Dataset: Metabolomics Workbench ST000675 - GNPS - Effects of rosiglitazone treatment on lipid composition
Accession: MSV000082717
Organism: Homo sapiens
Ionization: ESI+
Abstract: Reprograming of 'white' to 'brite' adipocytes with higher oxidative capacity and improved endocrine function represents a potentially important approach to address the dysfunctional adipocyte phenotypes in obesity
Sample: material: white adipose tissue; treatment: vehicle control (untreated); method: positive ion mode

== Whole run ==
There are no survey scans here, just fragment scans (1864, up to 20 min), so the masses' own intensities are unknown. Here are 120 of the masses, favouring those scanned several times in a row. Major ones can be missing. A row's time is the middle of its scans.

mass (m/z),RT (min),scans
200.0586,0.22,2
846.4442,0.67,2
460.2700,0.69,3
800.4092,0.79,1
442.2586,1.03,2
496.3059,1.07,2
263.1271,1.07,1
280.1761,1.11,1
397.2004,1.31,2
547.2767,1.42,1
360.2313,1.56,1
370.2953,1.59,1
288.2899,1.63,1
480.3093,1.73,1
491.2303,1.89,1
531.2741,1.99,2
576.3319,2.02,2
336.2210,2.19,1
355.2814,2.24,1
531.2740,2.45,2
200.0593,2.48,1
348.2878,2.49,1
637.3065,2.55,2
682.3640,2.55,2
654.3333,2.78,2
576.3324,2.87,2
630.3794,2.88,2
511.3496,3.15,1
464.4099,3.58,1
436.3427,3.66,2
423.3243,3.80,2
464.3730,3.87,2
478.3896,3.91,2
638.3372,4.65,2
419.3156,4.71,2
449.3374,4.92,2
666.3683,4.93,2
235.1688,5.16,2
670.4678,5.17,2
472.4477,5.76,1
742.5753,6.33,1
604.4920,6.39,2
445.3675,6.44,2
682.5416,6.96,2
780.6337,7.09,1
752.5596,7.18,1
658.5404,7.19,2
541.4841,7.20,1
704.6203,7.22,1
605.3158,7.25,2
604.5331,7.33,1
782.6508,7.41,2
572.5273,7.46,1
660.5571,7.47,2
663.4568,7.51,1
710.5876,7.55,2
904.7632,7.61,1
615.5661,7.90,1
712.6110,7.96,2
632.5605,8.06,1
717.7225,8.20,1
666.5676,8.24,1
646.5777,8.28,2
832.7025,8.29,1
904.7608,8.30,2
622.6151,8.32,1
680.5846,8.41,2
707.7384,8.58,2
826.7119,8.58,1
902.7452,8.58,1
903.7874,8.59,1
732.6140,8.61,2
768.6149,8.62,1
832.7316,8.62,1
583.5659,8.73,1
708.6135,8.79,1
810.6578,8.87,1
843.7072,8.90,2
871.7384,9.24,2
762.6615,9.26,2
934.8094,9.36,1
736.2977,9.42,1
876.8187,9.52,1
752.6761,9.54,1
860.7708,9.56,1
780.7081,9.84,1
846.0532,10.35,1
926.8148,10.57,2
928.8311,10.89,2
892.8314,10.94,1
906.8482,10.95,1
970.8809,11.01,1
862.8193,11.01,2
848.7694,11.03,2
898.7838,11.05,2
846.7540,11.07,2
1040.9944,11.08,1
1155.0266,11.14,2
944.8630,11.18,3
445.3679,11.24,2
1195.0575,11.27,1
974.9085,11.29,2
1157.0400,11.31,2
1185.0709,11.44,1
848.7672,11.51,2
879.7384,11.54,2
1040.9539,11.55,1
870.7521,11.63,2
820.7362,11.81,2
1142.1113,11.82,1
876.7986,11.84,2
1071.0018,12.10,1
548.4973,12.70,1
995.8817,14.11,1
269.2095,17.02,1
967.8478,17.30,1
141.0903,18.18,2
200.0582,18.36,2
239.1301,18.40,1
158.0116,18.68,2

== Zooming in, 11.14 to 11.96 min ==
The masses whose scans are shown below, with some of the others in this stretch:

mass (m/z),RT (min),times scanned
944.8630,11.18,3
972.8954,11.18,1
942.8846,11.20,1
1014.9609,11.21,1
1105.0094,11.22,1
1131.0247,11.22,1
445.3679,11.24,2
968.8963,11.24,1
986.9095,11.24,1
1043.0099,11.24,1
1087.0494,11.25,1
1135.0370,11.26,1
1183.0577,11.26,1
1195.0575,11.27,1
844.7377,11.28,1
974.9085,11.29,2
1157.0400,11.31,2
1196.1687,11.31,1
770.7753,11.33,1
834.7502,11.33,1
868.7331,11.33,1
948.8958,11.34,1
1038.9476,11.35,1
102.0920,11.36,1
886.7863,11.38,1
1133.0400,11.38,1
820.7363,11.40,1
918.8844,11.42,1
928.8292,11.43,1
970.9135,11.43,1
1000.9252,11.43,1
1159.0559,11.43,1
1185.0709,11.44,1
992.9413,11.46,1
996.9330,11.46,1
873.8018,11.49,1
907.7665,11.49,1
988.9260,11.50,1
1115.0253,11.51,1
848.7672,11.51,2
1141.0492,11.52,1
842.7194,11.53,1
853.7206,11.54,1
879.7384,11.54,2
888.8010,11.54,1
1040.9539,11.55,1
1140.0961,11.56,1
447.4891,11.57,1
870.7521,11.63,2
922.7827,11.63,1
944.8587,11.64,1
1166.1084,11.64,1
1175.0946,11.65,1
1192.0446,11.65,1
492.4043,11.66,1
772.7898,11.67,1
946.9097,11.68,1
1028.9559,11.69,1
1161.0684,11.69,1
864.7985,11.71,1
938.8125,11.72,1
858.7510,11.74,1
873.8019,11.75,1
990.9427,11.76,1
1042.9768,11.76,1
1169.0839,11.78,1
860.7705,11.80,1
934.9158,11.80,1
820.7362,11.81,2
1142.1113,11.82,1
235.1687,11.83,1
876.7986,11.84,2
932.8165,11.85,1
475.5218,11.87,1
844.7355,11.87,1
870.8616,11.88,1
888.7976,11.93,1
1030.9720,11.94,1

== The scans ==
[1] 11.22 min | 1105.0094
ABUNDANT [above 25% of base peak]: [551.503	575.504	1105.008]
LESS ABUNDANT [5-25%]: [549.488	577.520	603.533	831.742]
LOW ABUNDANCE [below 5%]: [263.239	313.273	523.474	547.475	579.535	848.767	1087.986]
The ion is C69H134NO8+. Some main peaks are unassigned, so the spectrum may be mixed.

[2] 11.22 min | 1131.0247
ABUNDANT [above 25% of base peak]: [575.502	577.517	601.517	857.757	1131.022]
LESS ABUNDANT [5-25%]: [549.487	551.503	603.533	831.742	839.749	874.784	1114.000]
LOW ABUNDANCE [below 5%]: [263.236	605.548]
Likely formula C71H132O8 ([M+NH4]+, ion C71H136NO8+). Some main peaks are unassigned, so the spectrum may be mixed.

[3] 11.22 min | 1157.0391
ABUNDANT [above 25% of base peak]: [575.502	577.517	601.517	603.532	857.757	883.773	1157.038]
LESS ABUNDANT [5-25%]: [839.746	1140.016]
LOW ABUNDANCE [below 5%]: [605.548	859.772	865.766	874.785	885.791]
Likely formula C73H134O8 ([M+NH4]+, ion C73H138NO8+).

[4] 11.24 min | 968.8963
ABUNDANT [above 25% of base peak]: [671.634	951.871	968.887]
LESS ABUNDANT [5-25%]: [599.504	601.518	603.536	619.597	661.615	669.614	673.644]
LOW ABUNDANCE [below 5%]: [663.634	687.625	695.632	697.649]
Neutral losses: NH3 to 951.871. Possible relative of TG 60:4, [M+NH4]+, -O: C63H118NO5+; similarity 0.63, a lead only.

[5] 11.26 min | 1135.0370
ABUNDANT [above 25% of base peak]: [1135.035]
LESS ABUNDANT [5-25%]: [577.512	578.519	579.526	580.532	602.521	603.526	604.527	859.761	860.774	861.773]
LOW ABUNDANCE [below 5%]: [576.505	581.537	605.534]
Tentative composition C74H136NO6+.

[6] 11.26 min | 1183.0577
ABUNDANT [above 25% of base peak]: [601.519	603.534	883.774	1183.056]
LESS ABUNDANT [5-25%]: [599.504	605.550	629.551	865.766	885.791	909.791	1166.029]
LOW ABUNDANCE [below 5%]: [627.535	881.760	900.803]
Likely formula C75H136O8 ([M+NH4]+, ion C75H140NO8+).

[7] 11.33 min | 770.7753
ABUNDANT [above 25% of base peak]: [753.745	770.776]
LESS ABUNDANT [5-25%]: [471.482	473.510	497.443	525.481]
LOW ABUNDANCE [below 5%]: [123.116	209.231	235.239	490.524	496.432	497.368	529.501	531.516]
Tentative composition C52H100NO2+.
Peaks: 123.116 C9H15+; 471.482 C33H61N+•; 473.510 C34H65+; 529.501 C36H65O2+; 531.516 C36H67O2+; 753.745 C52H97O2+ loss of NH3; 770.776 C52H100NO2+ (precursor)

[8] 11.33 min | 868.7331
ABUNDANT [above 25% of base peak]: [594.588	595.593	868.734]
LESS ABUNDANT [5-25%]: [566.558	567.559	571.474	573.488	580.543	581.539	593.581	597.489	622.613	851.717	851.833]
The ion is C53H99NNaO6+. Another ion of the same compound would help confirm this.
Peaks: 571.474 C37H63O4+; 597.489 C37H66NaO4+; 622.613 C40H80NO3+; 868.734 C53H99NNaO6+ (precursor)

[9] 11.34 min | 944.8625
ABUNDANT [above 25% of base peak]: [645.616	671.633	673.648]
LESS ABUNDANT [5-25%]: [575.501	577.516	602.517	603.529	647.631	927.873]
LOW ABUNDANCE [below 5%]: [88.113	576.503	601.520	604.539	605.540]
Tentative composition C60H114NO6+.
Peaks: 575.501 C37H67O4+; 577.516 C37H69O4+; 602.517 C38H68NO4+; 645.616 C43H81O3+; 647.631 C43H83O3+; 671.633 C45H83O3+; 673.648 C45H85O3+

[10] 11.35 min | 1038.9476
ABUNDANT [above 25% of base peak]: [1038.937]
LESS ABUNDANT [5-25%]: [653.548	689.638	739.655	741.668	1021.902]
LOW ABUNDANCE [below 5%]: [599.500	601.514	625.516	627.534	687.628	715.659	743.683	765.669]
The ion is C67H124NO6+.

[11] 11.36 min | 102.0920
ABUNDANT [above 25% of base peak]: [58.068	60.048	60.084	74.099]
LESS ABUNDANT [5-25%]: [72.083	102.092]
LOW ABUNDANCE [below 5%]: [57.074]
Tentative composition C5H12NO+.

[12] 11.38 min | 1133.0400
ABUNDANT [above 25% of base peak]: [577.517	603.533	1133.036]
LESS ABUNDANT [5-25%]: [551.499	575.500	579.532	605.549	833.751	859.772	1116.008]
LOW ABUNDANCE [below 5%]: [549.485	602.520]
The ion is C71H138NO8+. Some main peaks are unassigned, so the spectrum may be mixed.

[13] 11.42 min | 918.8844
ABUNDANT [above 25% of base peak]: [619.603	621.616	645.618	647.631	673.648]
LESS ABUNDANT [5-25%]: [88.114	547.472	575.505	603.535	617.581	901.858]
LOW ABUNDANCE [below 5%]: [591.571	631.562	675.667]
The ion is C59H116NO5+.
Peaks: 591.571 C39H75O3+; 619.603 C41H79O3+; 621.616 C41H81O3+; 645.618 C43H81O3+; 647.631 C43H83O3+; 673.648 C45H85O3+; 675.667 C45H87O3+; 901.858 C59H113O5+ loss of NH3

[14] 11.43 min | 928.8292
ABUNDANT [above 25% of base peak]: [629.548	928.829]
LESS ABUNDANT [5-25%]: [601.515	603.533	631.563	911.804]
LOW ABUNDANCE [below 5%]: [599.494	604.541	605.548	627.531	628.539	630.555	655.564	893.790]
Tentative composition C59H108NO6+.

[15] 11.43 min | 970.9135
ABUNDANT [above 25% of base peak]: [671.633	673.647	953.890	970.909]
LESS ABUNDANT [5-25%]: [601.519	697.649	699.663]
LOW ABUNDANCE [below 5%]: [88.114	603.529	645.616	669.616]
Tentative composition C63H120NO5+. Another ion of the same compound would help confirm this.
Peaks: 601.519 C39H69O4+; 671.633 C45H83O3+; 673.647 C45H85O3+; 697.649 C47H85O3+; 699.663 C47H87O3+; 953.890 C63H117O5+ loss of NH3; 970.909 C63H120NO5+ (precursor)

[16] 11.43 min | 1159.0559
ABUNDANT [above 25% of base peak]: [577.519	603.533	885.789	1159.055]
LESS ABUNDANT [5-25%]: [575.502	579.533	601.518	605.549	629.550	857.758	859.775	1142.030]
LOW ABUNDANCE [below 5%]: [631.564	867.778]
The ion is C73H138NO8+. What was isolated is the M+2 isotope of that ion.

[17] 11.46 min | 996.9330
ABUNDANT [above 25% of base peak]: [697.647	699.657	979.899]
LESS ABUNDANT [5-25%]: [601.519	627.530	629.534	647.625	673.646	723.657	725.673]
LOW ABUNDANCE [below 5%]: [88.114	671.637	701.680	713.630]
Tentative composition C65H122NO5+.
Peaks: 601.519 C39H69O4+; 671.637 C45H83O3+; 673.646 C45H85O3+; 697.647 C47H85O3+; 699.657 C46H85NO3+•; 701.680 C47H89O3+; 979.899 C65H119O5+ loss of NH3

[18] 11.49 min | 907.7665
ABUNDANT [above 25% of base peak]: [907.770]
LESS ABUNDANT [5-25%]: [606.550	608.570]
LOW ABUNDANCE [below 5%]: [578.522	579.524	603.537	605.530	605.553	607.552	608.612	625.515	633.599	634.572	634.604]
Tentative composition C57H104NaO6+. Another ion of the same compound would help confirm this.
Peaks: 603.537 C39H71O4+; 605.530 C40H70NaO2+; 605.553 C39H73O4+; 907.770 C57H104NaO6+ (precursor)

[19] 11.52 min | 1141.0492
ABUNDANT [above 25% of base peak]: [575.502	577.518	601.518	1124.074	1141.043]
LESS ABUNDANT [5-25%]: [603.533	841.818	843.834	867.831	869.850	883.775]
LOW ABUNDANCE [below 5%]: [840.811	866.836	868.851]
Tentative composition C73H138NO7+. Another ion of the same compound would help confirm this. Some main peaks are unassigned, so the spectrum may be mixed.

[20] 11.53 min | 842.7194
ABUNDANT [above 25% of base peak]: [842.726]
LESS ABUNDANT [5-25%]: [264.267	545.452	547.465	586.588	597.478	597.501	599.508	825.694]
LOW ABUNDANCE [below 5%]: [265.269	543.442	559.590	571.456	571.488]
The ion is C53H96NO6+. A better scan would help confirm this.

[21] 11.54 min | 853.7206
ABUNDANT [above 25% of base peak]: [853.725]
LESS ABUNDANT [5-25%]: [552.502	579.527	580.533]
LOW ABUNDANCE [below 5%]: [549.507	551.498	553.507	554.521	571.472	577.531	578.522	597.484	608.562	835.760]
Tentative composition C53H98NaO6+. Another ion of the same compound would help confirm this.

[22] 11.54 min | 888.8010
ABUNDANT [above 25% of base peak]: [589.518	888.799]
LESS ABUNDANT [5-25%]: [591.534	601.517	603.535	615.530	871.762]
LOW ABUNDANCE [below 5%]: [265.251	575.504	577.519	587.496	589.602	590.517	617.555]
The ion is C56H106NO6+.
Peaks: 575.504 C37H67O4+; 577.519 C37H69O4+; 589.518 C38H69O4+; 590.517 C37H68NO4+; 591.534 C38H71O4+; 601.517 C39H69O4+; 603.535 C39H71O4+; 888.799 C56H106NO6+ (precursor)

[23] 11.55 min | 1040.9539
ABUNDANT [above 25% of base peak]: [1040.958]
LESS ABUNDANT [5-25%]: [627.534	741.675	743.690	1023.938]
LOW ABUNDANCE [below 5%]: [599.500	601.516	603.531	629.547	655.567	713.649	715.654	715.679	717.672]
Likely formula C67H122O6 ([M+NH4]+, ion C67H126NO6+).
Peaks: 599.500 C39H67O4+; 601.516 C39H69O4+; 603.531 C39H71O4+; 627.534 C41H71O4+; 629.547 C41H73O4+; 655.567 C43H75O4+; 713.649 C47H85O4+; 715.679 C44H91O6+; 717.672 C47H89O4+; 741.675 C49H89O4+; 743.690 C49H91O4+; 1023.938 C67H123O6+ loss of NH3; 1040.958 C67H126NO6+ (precursor)

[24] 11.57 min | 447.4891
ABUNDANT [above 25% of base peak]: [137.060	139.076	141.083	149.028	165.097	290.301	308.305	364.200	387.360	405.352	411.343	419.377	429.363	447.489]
Unknown.

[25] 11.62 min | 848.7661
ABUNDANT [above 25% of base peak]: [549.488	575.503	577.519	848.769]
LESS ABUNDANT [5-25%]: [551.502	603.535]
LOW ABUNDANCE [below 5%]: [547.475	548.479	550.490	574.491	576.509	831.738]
Level 3: TG 50:2 | C53H98O6 | [M+NH4]+.
Peaks: 549.488 C35H65O4+; 551.502 C35H67O4+; 575.503 C37H67O4+; 577.519 C37H69O4+; 603.535 C39H71O4+; 831.738 C53H99O6+ loss of NH3; 848.769 C53H102NO6+ (precursor)

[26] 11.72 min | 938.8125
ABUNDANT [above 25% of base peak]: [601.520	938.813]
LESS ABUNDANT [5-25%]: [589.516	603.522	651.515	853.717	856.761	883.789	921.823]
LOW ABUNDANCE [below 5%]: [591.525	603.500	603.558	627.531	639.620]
Tentative composition C60H108NO6+.
Peaks: 589.516 C38H69O4+; 591.525 C37H69NO4+•; 601.520 C39H69O4+; 603.500 C38H67O5+; 603.558 C36H75O6+; 627.531 C41H71O4+; 853.717 C54H95NO6+•; 856.761 C59H100O3+•; 938.813 C60H108NO6+ (precursor)

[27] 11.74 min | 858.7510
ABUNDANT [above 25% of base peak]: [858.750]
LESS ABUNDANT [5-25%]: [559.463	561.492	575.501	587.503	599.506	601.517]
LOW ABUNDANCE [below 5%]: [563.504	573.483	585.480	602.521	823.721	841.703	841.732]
The ion is C54H100NO6+.
Peaks: 559.463 C35H61NO4+•; 561.492 C36H65O4+; 563.504 C36H67O4+; 575.501 C37H67O4+; 587.503 C38H67O4+; 599.506 C39H67O4+; 601.517 C39H69O4+; 823.721 C54H95O5+ loss of H2O + NH3; 841.732 C54H97O6+ loss of NH3; 858.750 C54H100NO6+ (precursor)

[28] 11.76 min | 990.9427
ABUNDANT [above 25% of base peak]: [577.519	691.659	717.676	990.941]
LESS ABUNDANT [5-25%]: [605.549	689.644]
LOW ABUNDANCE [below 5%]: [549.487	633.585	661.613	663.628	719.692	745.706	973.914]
Level 3: TG 60:1 | C63H120O6 | [M+NH4]+.
Peaks: 549.487 C35H65O4+; 577.519 C37H69O4+; 605.549 C39H73O4+; 661.613 C43H81O4+; 689.644 C45H85O4+; 691.659 C45H87O4+; 717.676 C47H89O4+; 990.941 C63H124NO6+ (precursor)

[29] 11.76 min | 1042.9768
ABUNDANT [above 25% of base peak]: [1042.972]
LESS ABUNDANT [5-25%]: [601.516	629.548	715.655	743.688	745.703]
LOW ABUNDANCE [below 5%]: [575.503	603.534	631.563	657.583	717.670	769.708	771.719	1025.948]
Tentative composition C67H128NO6+.
Peaks: 575.503 C37H67O4+; 601.516 C39H69O4+; 603.534 C39H71O4+; 629.548 C41H73O4+; 631.563 C41H75O4+; 657.583 C43H77O4+; 743.688 C49H91O4+; 745.703 C49H93O4+; 769.708 C51H93O4+; 771.719 C51H95O4+; 1025.948 C67H125O6+ loss of NH3; 1042.972 C67H128NO6+ (precursor)

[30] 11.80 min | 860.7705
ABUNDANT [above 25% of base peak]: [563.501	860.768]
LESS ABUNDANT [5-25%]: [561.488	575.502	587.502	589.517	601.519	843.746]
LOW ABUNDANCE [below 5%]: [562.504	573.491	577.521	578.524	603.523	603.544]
Level 3: TG 51:3 | C54H98O6 | [M+NH4]+.
Peaks: 561.488 C36H65O4+; 562.504 C32H68NO6+; 563.501 C36H67O4+; 573.491 C37H65O4+; 575.502 C37H67O4+; 577.521 C37H69O4+; 587.502 C38H67O4+; 589.517 C38H69O4+; 601.519 C39H69O4+; 843.746 C54H99O6+ loss of NH3; 860.768 C54H102NO6+ (precursor)

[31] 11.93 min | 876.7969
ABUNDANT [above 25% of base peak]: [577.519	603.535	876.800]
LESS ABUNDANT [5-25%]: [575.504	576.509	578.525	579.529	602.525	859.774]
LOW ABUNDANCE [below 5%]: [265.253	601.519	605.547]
triacylglycerol; TG 52:2; C55H102O6; [M+NH4]+.
Peaks: 575.504 C37H67O4+; 576.509 C37H68O4+•; 577.519 C37H69O4+; 603.535 C39H71O4+; 859.774 C55H103O6+ loss of NH3; 876.800 C55H106NO6+ (precursor)

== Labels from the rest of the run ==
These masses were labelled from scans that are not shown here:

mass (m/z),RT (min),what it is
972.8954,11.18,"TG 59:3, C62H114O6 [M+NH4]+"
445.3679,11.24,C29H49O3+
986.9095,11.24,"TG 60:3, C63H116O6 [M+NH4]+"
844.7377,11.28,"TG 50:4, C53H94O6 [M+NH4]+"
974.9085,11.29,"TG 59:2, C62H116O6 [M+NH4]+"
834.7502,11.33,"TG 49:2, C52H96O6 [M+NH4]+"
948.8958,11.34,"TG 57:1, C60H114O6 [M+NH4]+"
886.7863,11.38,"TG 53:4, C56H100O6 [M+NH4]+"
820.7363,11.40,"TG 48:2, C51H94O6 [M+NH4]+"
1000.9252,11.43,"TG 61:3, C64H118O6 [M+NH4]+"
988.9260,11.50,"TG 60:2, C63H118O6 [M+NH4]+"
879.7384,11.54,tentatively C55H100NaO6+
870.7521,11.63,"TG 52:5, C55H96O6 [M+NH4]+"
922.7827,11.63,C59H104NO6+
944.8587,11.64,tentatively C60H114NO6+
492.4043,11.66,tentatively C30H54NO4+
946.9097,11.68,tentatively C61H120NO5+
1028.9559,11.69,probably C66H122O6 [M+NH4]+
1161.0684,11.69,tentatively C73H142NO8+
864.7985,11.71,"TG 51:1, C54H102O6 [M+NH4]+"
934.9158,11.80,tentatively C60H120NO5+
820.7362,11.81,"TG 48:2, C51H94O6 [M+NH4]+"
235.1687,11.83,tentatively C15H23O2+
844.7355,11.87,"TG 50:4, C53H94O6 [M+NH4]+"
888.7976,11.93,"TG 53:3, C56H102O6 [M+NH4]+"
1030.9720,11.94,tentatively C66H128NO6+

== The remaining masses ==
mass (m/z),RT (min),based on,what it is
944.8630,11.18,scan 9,tentatively C60H114NO6+
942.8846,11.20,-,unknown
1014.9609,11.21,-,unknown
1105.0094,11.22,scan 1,probably C69H134NO8+ (the spectrum may be mixed)
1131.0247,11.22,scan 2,probably C71H132O8 [M+NH4]+ (the spectrum may be mixed)
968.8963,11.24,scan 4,unknown
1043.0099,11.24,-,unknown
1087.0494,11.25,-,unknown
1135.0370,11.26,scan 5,tentatively C74H136NO6+
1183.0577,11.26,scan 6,probably C75H136O8 [M+NH4]+
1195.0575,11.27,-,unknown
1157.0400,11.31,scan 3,probably C73H134O8 [M+NH4]+
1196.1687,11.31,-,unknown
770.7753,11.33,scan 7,tentatively C52H100NO2+
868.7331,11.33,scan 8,probably C53H99NNaO6+
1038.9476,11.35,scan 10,probably C67H124NO6+
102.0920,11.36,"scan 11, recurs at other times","tentatively C5H12NO+ (perhaps background, or a peak's tail)"
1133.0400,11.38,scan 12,probably C71H138NO8+ (the spectrum may be mixed)
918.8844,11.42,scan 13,C59H116NO5+
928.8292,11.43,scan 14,perhaps an isotope peak of C59H108NO6+
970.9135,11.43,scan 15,tentatively C63H120NO5+
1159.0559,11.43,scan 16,perhaps an isotope peak of C73H138NO8+
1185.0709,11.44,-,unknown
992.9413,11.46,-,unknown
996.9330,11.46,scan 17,tentatively C65H122NO5+
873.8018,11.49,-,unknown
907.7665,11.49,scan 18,tentatively C57H104NaO6+
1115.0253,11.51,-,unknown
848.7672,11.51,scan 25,"TG 50:2, C53H98O6 [M+NH4]+"
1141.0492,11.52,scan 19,tentatively C73H138NO7+ (the spectrum may be mixed)
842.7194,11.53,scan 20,probably C53H96NO6+
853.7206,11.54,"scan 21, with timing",probably [M+Na]+ of the molecule that gives 848.7672 (TG 50:2)
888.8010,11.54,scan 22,C56H106NO6+
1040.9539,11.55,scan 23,probably C67H122O6 [M+NH4]+
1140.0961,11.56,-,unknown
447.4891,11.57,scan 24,unknown
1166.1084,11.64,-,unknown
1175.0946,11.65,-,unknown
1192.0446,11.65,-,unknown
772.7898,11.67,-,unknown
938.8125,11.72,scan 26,tentatively C60H108NO6+
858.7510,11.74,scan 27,C54H100NO6+
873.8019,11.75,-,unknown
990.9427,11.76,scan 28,"TG 60:1, C63H120O6 [M+NH4]+"
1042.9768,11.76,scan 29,tentatively C67H128NO6+
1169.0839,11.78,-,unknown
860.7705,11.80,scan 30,"TG 51:3, C54H98O6 [M+NH4]+"
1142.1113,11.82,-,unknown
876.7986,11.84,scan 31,"TG 52:2, C55H102O6 [M+NH4]+"
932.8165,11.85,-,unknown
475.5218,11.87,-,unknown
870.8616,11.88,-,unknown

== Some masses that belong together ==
- At 11.51 min, 2 masses probably come from one molecule, TG 50:2 (C53H98O6): 848.7672 [M+NH4]+ and 853.7206 [M+Na]+.